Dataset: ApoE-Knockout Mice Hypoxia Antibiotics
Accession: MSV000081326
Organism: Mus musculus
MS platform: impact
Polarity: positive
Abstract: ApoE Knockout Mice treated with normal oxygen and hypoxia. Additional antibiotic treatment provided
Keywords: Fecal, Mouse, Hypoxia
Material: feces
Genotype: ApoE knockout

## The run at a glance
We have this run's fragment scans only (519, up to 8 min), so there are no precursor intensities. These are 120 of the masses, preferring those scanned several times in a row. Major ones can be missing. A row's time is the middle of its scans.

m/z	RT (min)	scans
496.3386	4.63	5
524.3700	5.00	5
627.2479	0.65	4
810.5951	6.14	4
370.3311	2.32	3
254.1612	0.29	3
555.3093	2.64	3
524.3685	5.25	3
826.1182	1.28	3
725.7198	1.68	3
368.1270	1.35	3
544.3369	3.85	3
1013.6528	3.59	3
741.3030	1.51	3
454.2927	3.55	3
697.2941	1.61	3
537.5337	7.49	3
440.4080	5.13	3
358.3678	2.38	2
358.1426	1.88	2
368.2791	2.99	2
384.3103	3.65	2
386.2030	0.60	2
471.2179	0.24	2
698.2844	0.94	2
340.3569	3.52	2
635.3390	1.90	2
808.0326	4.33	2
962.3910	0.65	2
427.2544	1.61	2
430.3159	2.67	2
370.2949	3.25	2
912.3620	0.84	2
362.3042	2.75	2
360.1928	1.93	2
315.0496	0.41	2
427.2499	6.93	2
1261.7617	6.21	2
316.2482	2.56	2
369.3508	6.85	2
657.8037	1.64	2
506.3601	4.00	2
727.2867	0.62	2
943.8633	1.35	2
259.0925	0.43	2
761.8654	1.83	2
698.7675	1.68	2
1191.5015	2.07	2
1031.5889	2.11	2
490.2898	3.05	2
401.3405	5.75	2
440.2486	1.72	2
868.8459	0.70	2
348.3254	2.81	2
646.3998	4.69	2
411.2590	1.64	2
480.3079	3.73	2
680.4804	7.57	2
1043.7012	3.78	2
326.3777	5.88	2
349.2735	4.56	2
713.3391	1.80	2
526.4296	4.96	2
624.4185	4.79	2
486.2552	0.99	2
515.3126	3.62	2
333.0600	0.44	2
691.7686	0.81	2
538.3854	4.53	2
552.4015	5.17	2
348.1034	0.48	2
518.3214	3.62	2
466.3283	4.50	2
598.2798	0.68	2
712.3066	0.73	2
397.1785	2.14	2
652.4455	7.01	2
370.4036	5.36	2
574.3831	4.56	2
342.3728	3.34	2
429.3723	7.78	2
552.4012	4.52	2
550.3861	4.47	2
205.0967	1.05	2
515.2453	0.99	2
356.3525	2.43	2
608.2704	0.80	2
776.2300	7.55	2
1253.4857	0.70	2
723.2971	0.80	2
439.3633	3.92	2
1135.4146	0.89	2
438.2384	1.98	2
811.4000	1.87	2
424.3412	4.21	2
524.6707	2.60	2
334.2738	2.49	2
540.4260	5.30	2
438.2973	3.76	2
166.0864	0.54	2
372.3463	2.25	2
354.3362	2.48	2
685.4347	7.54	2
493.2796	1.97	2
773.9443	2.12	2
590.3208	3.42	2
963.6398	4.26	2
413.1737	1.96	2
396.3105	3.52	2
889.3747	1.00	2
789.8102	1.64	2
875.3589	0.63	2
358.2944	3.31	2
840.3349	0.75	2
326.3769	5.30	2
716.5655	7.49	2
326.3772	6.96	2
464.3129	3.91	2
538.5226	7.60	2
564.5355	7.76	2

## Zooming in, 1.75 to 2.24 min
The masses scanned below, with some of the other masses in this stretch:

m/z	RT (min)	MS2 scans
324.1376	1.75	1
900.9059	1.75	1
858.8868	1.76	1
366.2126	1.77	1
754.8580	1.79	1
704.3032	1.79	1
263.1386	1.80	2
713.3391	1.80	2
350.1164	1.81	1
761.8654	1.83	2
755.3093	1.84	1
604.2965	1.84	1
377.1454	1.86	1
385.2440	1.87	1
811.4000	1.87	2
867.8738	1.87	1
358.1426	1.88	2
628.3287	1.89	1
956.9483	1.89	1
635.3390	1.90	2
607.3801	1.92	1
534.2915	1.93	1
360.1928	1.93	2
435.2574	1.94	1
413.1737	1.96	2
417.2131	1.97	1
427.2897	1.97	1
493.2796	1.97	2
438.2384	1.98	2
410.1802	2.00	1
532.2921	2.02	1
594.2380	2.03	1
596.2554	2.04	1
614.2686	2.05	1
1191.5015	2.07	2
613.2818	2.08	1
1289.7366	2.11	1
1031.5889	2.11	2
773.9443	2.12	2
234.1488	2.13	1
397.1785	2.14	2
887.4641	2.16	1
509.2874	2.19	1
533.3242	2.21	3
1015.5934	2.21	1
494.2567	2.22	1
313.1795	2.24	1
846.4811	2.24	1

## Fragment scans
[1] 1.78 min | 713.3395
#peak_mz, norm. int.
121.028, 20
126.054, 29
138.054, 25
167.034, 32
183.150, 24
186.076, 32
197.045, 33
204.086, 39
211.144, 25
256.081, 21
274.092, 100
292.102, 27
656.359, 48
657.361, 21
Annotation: No formula scored well. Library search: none.

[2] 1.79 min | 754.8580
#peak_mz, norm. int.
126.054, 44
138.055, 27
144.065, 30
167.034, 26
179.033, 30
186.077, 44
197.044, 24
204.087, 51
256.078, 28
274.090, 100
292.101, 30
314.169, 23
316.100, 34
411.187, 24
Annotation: By mass alone: 144.065 C6H10NO3+, 138.055 C7H8NO2+. No formula scored well. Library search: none.

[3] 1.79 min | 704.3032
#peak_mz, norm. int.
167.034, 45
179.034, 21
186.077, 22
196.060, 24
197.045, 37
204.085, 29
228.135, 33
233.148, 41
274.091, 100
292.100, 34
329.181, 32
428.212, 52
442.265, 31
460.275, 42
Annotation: No formula scored well. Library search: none.

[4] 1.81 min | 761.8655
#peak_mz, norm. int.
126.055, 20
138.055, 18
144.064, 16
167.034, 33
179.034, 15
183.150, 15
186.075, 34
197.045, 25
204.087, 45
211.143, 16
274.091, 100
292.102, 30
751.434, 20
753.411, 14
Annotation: By mass alone: 144.064 C6H10NO3+, 138.055 C7H8NO2+, 126.055 C6H8NO2+. No formula scored well. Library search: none.

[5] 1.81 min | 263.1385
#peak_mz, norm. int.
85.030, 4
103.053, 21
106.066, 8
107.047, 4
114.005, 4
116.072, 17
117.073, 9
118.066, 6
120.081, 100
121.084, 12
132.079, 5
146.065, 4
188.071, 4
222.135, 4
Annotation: Likely formula C14H18N2O3 ([M+H]+, ion C14H19N2O3+). Class: Carboxylic acids and derivatives.
Peak formulas, by exact mass: 106.066 = C7H8N+ (loss of C7H11NO3); 120.081 = C8H10N+ (loss of C6H9NO3)

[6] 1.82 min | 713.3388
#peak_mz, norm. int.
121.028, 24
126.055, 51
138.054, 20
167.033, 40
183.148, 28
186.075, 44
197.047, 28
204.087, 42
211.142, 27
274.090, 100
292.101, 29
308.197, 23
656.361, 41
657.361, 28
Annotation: By mass alone: 126.055 C6H8NO2+. No formula scored well. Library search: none.

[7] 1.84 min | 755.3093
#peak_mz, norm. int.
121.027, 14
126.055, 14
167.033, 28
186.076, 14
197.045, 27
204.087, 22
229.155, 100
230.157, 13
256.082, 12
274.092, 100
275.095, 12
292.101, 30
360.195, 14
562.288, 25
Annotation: By mass alone: 126.055 C6H8NO2+. No formula scored well. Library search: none.

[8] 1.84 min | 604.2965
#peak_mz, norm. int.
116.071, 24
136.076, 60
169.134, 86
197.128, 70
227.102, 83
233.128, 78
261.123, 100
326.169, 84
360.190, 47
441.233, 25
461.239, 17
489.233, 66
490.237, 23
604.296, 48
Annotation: Likely beta-casochemotide-1, CC(C)C(NC(=O)C1CCCN1C(=O)C(N)Cc1ccc(O)cc1)C(=O)NC(CCC(=O)O)C(=O)N1CCCC1C(=O)O or a close isomer (C29H41N5O9, [M+H]+). Class: Polypeptides.
Peak formulas, by exact mass: 116.071 = C5H10NO2+; 136.076 = C8H10NO+; 169.134 = C9H17N2O+; 197.128 = C10H17N2O2+; 227.102 = C10H15N2O4+; 233.128 = C13H17N2O2+; 261.123 = C14H17N2O3+; 326.169 = C15H24N3O5+; 360.190 = C19H26N3O4+; 441.233 = C20H33N4O7+ (loss of C9H9NO2); 461.239 = C23H33N4O6+ (loss of C6H9NO3); 489.233 = C24H33N4O7+ (loss of C5H9NO2); 604.296 = C29H42N5O9+ (precursor)

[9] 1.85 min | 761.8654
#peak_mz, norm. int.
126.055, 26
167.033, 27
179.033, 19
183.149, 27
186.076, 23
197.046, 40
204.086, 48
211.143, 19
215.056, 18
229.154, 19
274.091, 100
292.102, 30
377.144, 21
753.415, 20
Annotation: By mass alone: 126.055 C6H8NO2+. No formula scored well. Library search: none.

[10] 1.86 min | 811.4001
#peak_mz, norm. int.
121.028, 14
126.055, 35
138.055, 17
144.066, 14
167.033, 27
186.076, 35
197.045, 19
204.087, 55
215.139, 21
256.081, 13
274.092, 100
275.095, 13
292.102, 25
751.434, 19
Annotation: By mass alone: 144.066 C6H10NO3+, 138.055 C7H8NO2+. No formula scored well. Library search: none.

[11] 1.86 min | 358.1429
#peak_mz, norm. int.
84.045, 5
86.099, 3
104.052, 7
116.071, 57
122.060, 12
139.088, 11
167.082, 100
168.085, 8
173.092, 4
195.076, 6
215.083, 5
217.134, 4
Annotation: Likely formula C15H23N3O5S ([M+H]+, ion C15H24N3O5S+).
Peak formulas, by exact mass: 84.045 = C4H6NO+; 104.052 = C4H10NS+; 116.071 = C5H10NO2+; 122.060 = C7H8NO+; 167.082 = C8H11N2O2+ (loss of C7H13NO3S); 173.092 = C7H13N2O3+ (loss of C8H11NO2S); 195.076 = C9H11N2O3+ (loss of C6H13NO2S); 215.083 = C9H15N2O2S+ (loss of C6H9NO3); 217.134 = C13H17N2O+ (loss of C2H7NO4S)
Structure candidates, most likely first: CSCCC(NC(=O)C1CCC(=O)N1)C(=O)N1CCCC1C(=O)O as [M+H]+ (in silico) (0.20); Glu-Met-Pro, CSCCC(NC(=O)C(N)CCC(=O)O)C(=O)N1CCCC1C(=O)O as [M+H-H2O]+ (0.04); other (0.76)

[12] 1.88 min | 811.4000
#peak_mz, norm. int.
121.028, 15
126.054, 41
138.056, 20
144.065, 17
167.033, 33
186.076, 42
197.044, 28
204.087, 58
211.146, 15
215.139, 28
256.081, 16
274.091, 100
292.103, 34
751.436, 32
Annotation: By mass alone: 144.065 C6H10NO3+, 138.056 C7H8NO2+. No formula scored well. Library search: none.

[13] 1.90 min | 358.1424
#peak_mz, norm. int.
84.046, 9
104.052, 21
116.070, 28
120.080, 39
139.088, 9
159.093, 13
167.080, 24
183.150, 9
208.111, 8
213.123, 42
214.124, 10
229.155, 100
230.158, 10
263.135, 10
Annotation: Tentative composition C15H24N3O5S+. A better scan would help confirm this.
Peak formulas, by exact mass: 104.052 = C4H10NS+; 116.070 = C5H10NO2+; 120.080 = C8H10N+; 167.080 = C8H11N2O2+ (loss of C7H13NO3S); 208.111 = C7H18N3O2S+ (loss of C8H6O3); 213.123 = C10H17N2O3+ (loss of C5H7NO2S); 229.155 = C11H21N2O3+ (loss of C4H3NO2S)
Structure candidates for C15H23N3O5S [M+H]+, most likely first: CSCCC(NC(=O)C1CCC(=O)N1)C(=O)N1CCCC1C(=O)O (in silico) (0.08); Mullinamide B, CSCCC1NC(=O)C2CCCN2C(=O)C(CCC(=O)O)NC1=O (0.04); other (0.88)

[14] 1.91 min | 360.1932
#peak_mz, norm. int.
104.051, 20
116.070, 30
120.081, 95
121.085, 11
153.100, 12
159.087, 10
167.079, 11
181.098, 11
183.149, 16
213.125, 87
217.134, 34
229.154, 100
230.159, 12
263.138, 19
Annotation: Likely formula C19H25N3O4 ([M+H]+, ion C19H26N3O4+).
Peak formulas, by exact mass: 116.070 = C5H10NO2+; 120.081 = C8H10N+; 183.149 = C10H19N2O+ (loss of C9H7NO3); 213.125 = C13H15N3+•; 217.134 = C13H17N2O+ (loss of C6H9NO3); 229.154 = C11H21N2O3+ (loss of C8H5NO); 263.138 = C14H19N2O3+ (loss of C5H7NO)
Structure candidates for C19H25N3O4 [M+H]+, most likely first: Phe-Pro-Pro, NC(Cc1ccccc1)C(=O)N1CCCC1C(=O)N1CCCC1C(=O)O (0.18); Pro-Phe-Pro, O=C(NC(Cc1ccccc1)C(=O)N1CCCC1C(=O)O)C1CCCN1 (0.03); other (0.79)

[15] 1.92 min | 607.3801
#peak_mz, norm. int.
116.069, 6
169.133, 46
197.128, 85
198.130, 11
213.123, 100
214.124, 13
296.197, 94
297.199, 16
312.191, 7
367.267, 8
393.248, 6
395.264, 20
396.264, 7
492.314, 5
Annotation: Tentatively CC(C)C(NC(=O)C1CCCN1)C(=O)NC(C(=O)NC(C(=O)N1CCCC1C(=O)N1CCCC1C(=O)O)C(C)C)C(C)C or a related isomer (C30H50N6O7, [M+H]+). Class: Polypeptides.
Peak formulas, by exact mass: 169.133 = C9H17N2O+; 197.128 = C10H17N2O2+; 213.123 = C10H17N2O3+; 296.197 = C15H26N3O3+; 312.191 = C15H26N3O4+; 393.248 = C20H33N4O4+; 395.264 = C20H35N4O4+; 396.264 = C24H34N3O2+

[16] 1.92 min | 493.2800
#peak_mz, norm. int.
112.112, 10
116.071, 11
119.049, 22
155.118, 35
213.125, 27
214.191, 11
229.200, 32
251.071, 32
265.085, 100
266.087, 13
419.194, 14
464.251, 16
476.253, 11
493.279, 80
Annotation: Likely formula C28H36N4O4 ([M+H]+, ion C28H37N4O4+).
Peak formulas, by exact mass: 112.112 = C7H14N+; 116.071 = C5H10NO2+; 119.049 = C8H7O+; 155.118 = C8H15N2O+; 213.125 = C13H15N3+•; 214.191 = C11H24N3O+; 251.071 = C16H11O3+; 265.085 = C17H13O3+; 419.194 = C25H27N2O4+ (loss of C3H10N2); 464.251 = C27H34N3O4+ (loss of CH3N); 476.253 = C28H34N3O4+ (loss of NH3); 493.279 = C28H37N4O4+ (precursor)
Structure candidates for C28H36N4O4 [M+H]+, most likely first: O=C1C2c3cc(ccc3OC2c2ccc(O)cc2)C2CC(O)=NCCCN1CCCCNCCCN2 (0.27); O=C1CC2NCCCNCCCCN(CCCN1)C(=O)C=Cc1ccc(O)c(c1)Oc1ccc2cc1 (0.15); O=C1CC2NCCCNCCCCN(CCCN1)C(=O)C1c3c(cccc32)OC1c1ccc(O)cc1 (0.14); other (0.44)

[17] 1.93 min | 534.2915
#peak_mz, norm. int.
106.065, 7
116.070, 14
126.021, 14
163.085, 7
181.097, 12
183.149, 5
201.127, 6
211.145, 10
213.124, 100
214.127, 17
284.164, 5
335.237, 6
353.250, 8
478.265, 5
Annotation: Likely formula C26H39N5O7 ([M+H]+, ion C26H40N5O7+). Class: Polypeptides.
Peak formulas, by exact mass: 106.065 = C7H8N+; 116.070 = C5H10NO2+; 181.097 = C9H13N2O2+; 183.149 = C10H19N2O+; 201.127 = C14H17O+; 211.145 = C11H19N2O2+; 213.124 = C10H17N2O3+; 284.164 = C18H22NO2+; 478.265 = C23H36N5O6+ (loss of C3H4O)
Structure candidates for C26H39N5O7 [M+H]+, most likely first: CC(C)CC(NC(=O)C1CCCN1C(=O)C1CCC(=O)N1)C(=O)N1CCCC1C(=O)N1CCCC1C(=O)O (in silico) (0.11); CCC(C)C(NC(=O)C1CCCN1C(=O)C1CCC(=O)N1)C(=O)N1CCCC1C(=O)N1CCCC1C(=O)O (in silico) (0.05); other (0.84)

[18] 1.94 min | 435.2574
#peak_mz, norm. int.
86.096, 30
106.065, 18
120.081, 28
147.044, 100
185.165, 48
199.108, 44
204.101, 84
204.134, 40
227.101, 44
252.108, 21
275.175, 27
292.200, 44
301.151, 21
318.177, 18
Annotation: By mass alone: 120.081 C8H10N+, 106.065 C7H8N+, 86.096 C5H12N+. Often a marker: 120.081 (phenylalanine immonium), 86.096 (leucine or isoleucine immonium); isomers are possible. No formula scored well. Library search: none.

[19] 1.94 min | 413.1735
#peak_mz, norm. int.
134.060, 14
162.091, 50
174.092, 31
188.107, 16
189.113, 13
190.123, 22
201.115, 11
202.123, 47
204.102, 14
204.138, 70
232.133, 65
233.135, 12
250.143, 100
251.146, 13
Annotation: Tentative composition C19H29N2O6S+. A better scan would help confirm this.
Peak formulas, by exact mass: 134.060 = C8H8NO+; 162.091 = C10H12NO+; 174.092 = C11H12NO+; 188.107 = C12H14NO+; 189.113 = C12H15NO+•; 190.123 = C12H16NO+; 201.115 = C13H15NO+•; 202.123 = C13H16NO+; 204.102 = C12H14NO2+; 204.138 = C13H18NO+; 232.133 = C14H18NO2+ (loss of C5H11NO4S); 250.143 = C14H20NO3+ (loss of C5H9NO3S)

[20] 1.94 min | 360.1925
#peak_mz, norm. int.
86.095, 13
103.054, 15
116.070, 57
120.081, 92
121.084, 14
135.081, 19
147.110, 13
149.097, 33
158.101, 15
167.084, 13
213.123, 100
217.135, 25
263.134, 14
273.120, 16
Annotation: Likely formula C19H25N3O4 ([M+H]+, ion C19H26N3O4+). A better scan would help confirm this.
Peak formulas, by exact mass: 103.054 = C8H7+; 116.070 = C5H10NO2+; 120.081 = C8H10N+; 135.081 = C9H11O+; 167.084 = C13H11+ (loss of C6H15N3O4); 213.123 = C10H17N2O3+ (loss of C9H9NO)
Structure candidates for C19H25N3O4 [M+H]+, most likely first: Phe-Pro-Pro, NC(Cc1ccccc1)C(=O)N1CCCC1C(=O)N1CCCC1C(=O)O (0.17); Pro-Phe-Pro, O=C(NC(Cc1ccccc1)C(=O)N1CCCC1C(=O)O)C1CCCN1 (0.15); other (0.68)

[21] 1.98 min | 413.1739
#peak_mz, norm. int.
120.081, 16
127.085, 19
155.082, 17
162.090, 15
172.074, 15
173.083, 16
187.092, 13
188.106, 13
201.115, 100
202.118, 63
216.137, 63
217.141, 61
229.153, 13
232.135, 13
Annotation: Tentative composition C19H29N2O6S+. A better scan would help confirm this.
Peak formulas, by exact mass: 120.081 = C8H10N+; 162.090 = C10H12NO+; 173.083 = C11H11NO+•; 188.106 = C12H14NO+; 201.115 = C13H15NO+•; 216.137 = C14H18NO+ (loss of C5H11NO5S); 229.153 = C11H21N2O3+ (loss of C8H8O3S); 232.135 = C11H22NO2S+ (loss of C8H7NO4)

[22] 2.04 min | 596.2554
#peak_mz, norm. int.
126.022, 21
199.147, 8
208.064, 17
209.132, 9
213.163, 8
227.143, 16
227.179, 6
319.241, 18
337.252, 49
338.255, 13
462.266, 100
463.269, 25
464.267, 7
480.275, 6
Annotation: Tentatively 3-Sulfocholyltaurine, CC(CCC(=O)NCCS(=O)(=O)O)C1CCC2C3C(O)CC4CC(OS(=O)(=O)O)CCC4(C)C3CC(O)C12C or a related isomer (C26H45NO10S2, [M+H]+). Class: Steroids and steroid derivatives.
Peak formulas, by exact mass: 126.022 = C2H8NO3S+; 199.147 = C15H19+; 208.064 = C7H14NO4S+; 209.132 = C16H17+; 213.163 = C16H21+; 227.143 = C16H19O+; 227.179 = C17H23+; 319.241 = C24H31+; 337.252 = C24H33O+; 462.266 = C22H40NO9+ (loss of C4H6OS2); 464.267 = C22H42NO7S+ (loss of C4H4O3S)
Structure candidates for C26H45NO10S2 [M+H]+, most likely first: 3-Sulfocholyltaurine, CC(CCC(=O)NCCS(=O)(=O)O)C1CCC2C3C(O)CC4CC(OS(=O)(=O)O)CCC4(C)C3CC(O)C12C (0.40); CC(CCC(=O)NCCS(=O)(=O)O)C1CCC2C3C(OS(=O)(=O)O)CC4CC(O)CCC4(C)C3CC(O)C12C (0.13); CC(CCC(=O)NCCS(=O)(=O)O)C1CCC2C3C(OS(=O)(=O)O)C(O)C4CC(O)CCC4(C)C3CCC12C (0.06); other (0.41)

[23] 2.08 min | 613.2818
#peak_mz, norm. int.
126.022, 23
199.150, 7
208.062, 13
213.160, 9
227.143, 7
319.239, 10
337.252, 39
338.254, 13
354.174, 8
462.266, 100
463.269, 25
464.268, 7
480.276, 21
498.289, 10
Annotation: Elutes with scan 22, and together they fit one molecule, C26H45NO10S2, as [M+H]+ there and [M+NH4]+ here. Tentatively 3-Sulfocholyltaurine, CC(CCC(=O)NCCS(=O)(=O)O)C1CCC2C3C(O)CC4CC(OS(=O)(=O)O)CCC4(C)C3CC(O)C12C or a related isomer (C26H45NO10S2, [M+NH4]+). Class: Steroids and steroid derivatives.
Peak formulas, by exact mass: 126.022 = C2H8NO3S+; 208.062 = C13H8N2O+•; 213.160 = C11H21N2O2+; 227.143 = C16H19O+; 498.289 = C23H48NO6S2+ (loss of C3HNO4)
Structure candidates for C26H45NO10S2 [M+NH4]+, most likely first: 3-Sulfocholyltaurine, CC(CCC(=O)NCCS(=O)(=O)O)C1CCC2C3C(O)CC4CC(OS(=O)(=O)O)CCC4(C)C3CC(O)C12C (0.28); CC(CCC(=O)NCCS(=O)(=O)O)C1CCC2C3C(OS(=O)(=O)O)CC4CC(O)CCC4(C)C3CC(O)C12C (0.14); CC(CCC(=O)NCCS(=O)(=O)O)C1CCC2C3C(O)CC4CC(O)CCC4(C)C3CC(OS(=O)(=O)O)C12C (in silico) (0.03); other (0.55)

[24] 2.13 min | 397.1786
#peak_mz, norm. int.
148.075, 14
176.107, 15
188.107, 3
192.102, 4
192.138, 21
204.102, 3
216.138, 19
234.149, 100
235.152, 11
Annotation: Tentative composition C19H29N2O5S+.
Peak formulas, by exact mass: 148.075 = C9H10NO+; 176.107 = C11H14NO+; 192.138 = C12H18NO+; 216.138 = C14H18NO+ (loss of C5H11NO4S); 234.149 = C14H20NO2+ (loss of C5H9NO3S)

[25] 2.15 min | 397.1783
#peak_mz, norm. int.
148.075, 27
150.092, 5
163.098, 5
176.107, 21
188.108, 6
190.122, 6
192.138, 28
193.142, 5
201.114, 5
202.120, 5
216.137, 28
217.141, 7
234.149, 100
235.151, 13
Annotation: Tentative composition C19H29N2O5S+.
Peak formulas, by exact mass: 148.075 = C9H10NO+; 150.092 = C9H12NO+; 176.107 = C11H14NO+; 188.108 = C12H14NO+; 190.122 = C12H16NO+; 192.138 = C12H18NO+; 216.137 = C14H18NO+ (loss of C5H11NO4S); 234.149 = C14H20NO2+ (loss of C5H9NO3S)

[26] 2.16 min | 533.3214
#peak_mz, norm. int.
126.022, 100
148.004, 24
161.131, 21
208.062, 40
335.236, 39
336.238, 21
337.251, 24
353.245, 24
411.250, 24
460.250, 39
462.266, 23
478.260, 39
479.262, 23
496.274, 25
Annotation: Likely formula C26H45NO7S ([M+NH4]+, ion C26H49N2O7S+). Class: Steroids and steroid derivatives. A better scan would help confirm this.
Peak formulas, by exact mass: 126.022 = C2H8NO3S+; 208.062 = C13H8N2O+•; 336.238 = C16H34NO6+ (loss of C10H15NOS); 460.250 = C23H40O7S+•; 462.266 = C26H40NO4S+
Structure candidates for C26H45NO7S [M+NH4]+, most likely first: taurohyocholic acid, CC(CCC(=O)NCCS(=O)(=O)O)C1CCC2C3C(O)C(O)C4CC(O)CCC4(C)C3CCC12C (0.22); CC(CCC(=O)NCCS(=O)(=O)O)C1CCC2C3(O)CCC4CC(O)CCC4(C)C3CC(O)C12C (0.04); CC(CCC(=O)NCCS(=O)(=O)O)C1CCC2(O)C3C(O)CC4CC(O)CCC4(C)C3CCC12C (0.03); other (0.71)

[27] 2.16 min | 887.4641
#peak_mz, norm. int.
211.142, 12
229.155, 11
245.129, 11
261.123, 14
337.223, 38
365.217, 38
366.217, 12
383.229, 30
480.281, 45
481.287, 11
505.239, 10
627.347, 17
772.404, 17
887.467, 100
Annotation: Likely formula C46H62N8O10 ([M+H]+, ion C46H63N8O10+).
Peak formulas, by exact mass: 229.155 = C11H21N2O3+; 245.129 = C14H17N2O2+; 261.123 = C14H17N2O3+; 887.467 = C46H63N8O10+ (precursor)

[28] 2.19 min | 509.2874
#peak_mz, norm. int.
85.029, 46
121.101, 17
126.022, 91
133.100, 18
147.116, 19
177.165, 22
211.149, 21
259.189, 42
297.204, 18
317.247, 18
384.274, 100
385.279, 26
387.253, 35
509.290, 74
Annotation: Likely formula C23H44N2O8S ([M+H]+, ion C23H45N2O8S+).
Peak formulas, by exact mass: 85.029 = C4H5O2+; 121.101 = C9H13+; 126.022 = C2H8NO3S+; 133.100 = C10H13+; 147.116 = C11H15+; 211.149 = C16H19+; 259.189 = C14H27O4+; 317.247 = C21H33O2+; 384.274 = C21H38NO5+ (loss of C2H7NO3S); 509.290 = C23H45N2O8S+ (precursor)
Structure candidates for C23H44N2O8S [M+H]+, most likely first: C[N+](C)(C)CC(CC(=O)[O-])OC(=O)CCCCCCCCCCCCC(=O)NCCS(=O)(=O)O (in silico) (0.22); other (0.78)

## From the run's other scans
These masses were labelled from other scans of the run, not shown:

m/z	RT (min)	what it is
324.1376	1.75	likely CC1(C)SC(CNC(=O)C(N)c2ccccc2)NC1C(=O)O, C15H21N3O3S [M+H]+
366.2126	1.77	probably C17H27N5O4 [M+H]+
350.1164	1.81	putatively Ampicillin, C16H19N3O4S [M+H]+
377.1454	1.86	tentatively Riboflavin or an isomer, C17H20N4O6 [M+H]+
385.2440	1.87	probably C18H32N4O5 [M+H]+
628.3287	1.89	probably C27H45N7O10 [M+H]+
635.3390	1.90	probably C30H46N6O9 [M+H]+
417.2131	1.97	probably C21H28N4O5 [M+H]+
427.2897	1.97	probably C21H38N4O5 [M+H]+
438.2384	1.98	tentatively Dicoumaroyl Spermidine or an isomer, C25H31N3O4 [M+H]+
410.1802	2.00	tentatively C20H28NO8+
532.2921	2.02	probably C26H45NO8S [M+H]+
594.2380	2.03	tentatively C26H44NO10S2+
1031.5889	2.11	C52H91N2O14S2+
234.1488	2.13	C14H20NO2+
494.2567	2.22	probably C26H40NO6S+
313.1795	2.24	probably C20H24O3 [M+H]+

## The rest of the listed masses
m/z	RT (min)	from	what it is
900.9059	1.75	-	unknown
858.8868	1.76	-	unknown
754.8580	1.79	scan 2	unknown
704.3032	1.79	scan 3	unknown
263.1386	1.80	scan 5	probably C14H18N2O3 [M+H]+
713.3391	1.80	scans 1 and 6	unknown
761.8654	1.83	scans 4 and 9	unknown
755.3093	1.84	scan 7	unknown
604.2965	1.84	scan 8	likely beta-casochemotide-1 or an isomer, C29H41N5O9 [M+H]+
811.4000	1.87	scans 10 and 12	unknown
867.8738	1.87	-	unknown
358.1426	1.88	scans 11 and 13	probably C15H23N3O5S [M+H]+
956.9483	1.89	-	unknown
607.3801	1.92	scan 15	tentatively CC(C)C(NC(=O)C1CCCN1)C(=O)NC(C(=O)NC(C(=O)N1CCCC1C(=O)N1CCCC1C(=O)O)C(C)C)C(C)C or an isomer, C30H50N6O7 [M+H]+
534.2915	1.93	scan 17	probably C26H39N5O7 [M+H]+
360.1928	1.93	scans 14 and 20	probably C19H25N3O4 [M+H]+
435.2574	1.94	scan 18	unknown
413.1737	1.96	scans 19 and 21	tentatively C19H29N2O6S+
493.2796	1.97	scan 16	probably C28H36N4O4 [M+H]+
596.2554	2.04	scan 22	tentatively 3-Sulfocholyltaurine or an isomer, C26H45NO10S2 [M+H]+
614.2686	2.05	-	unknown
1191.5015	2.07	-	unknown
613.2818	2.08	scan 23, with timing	probably [M+NH4]+ of the molecule that gives 596.2554 (tentatively 3-Sulfocholyltaurine or an isomer)
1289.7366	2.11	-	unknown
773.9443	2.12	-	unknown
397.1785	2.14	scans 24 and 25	tentatively C19H29N2O5S+
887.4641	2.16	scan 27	probably C46H62N8O10 [M+H]+
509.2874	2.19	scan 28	probably C23H44N2O8S [M+H]+
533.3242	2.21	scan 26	probably C26H45NO7S [M+NH4]+
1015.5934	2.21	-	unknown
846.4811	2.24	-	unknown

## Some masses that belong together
- At 2.04 min, 2 masses probably come from one molecule, tentatively 3-Sulfocholyltaurine or an isomer (C26H45NO10S2): 596.2554 [M+H]+ and 613.2818 [M+NH4]+.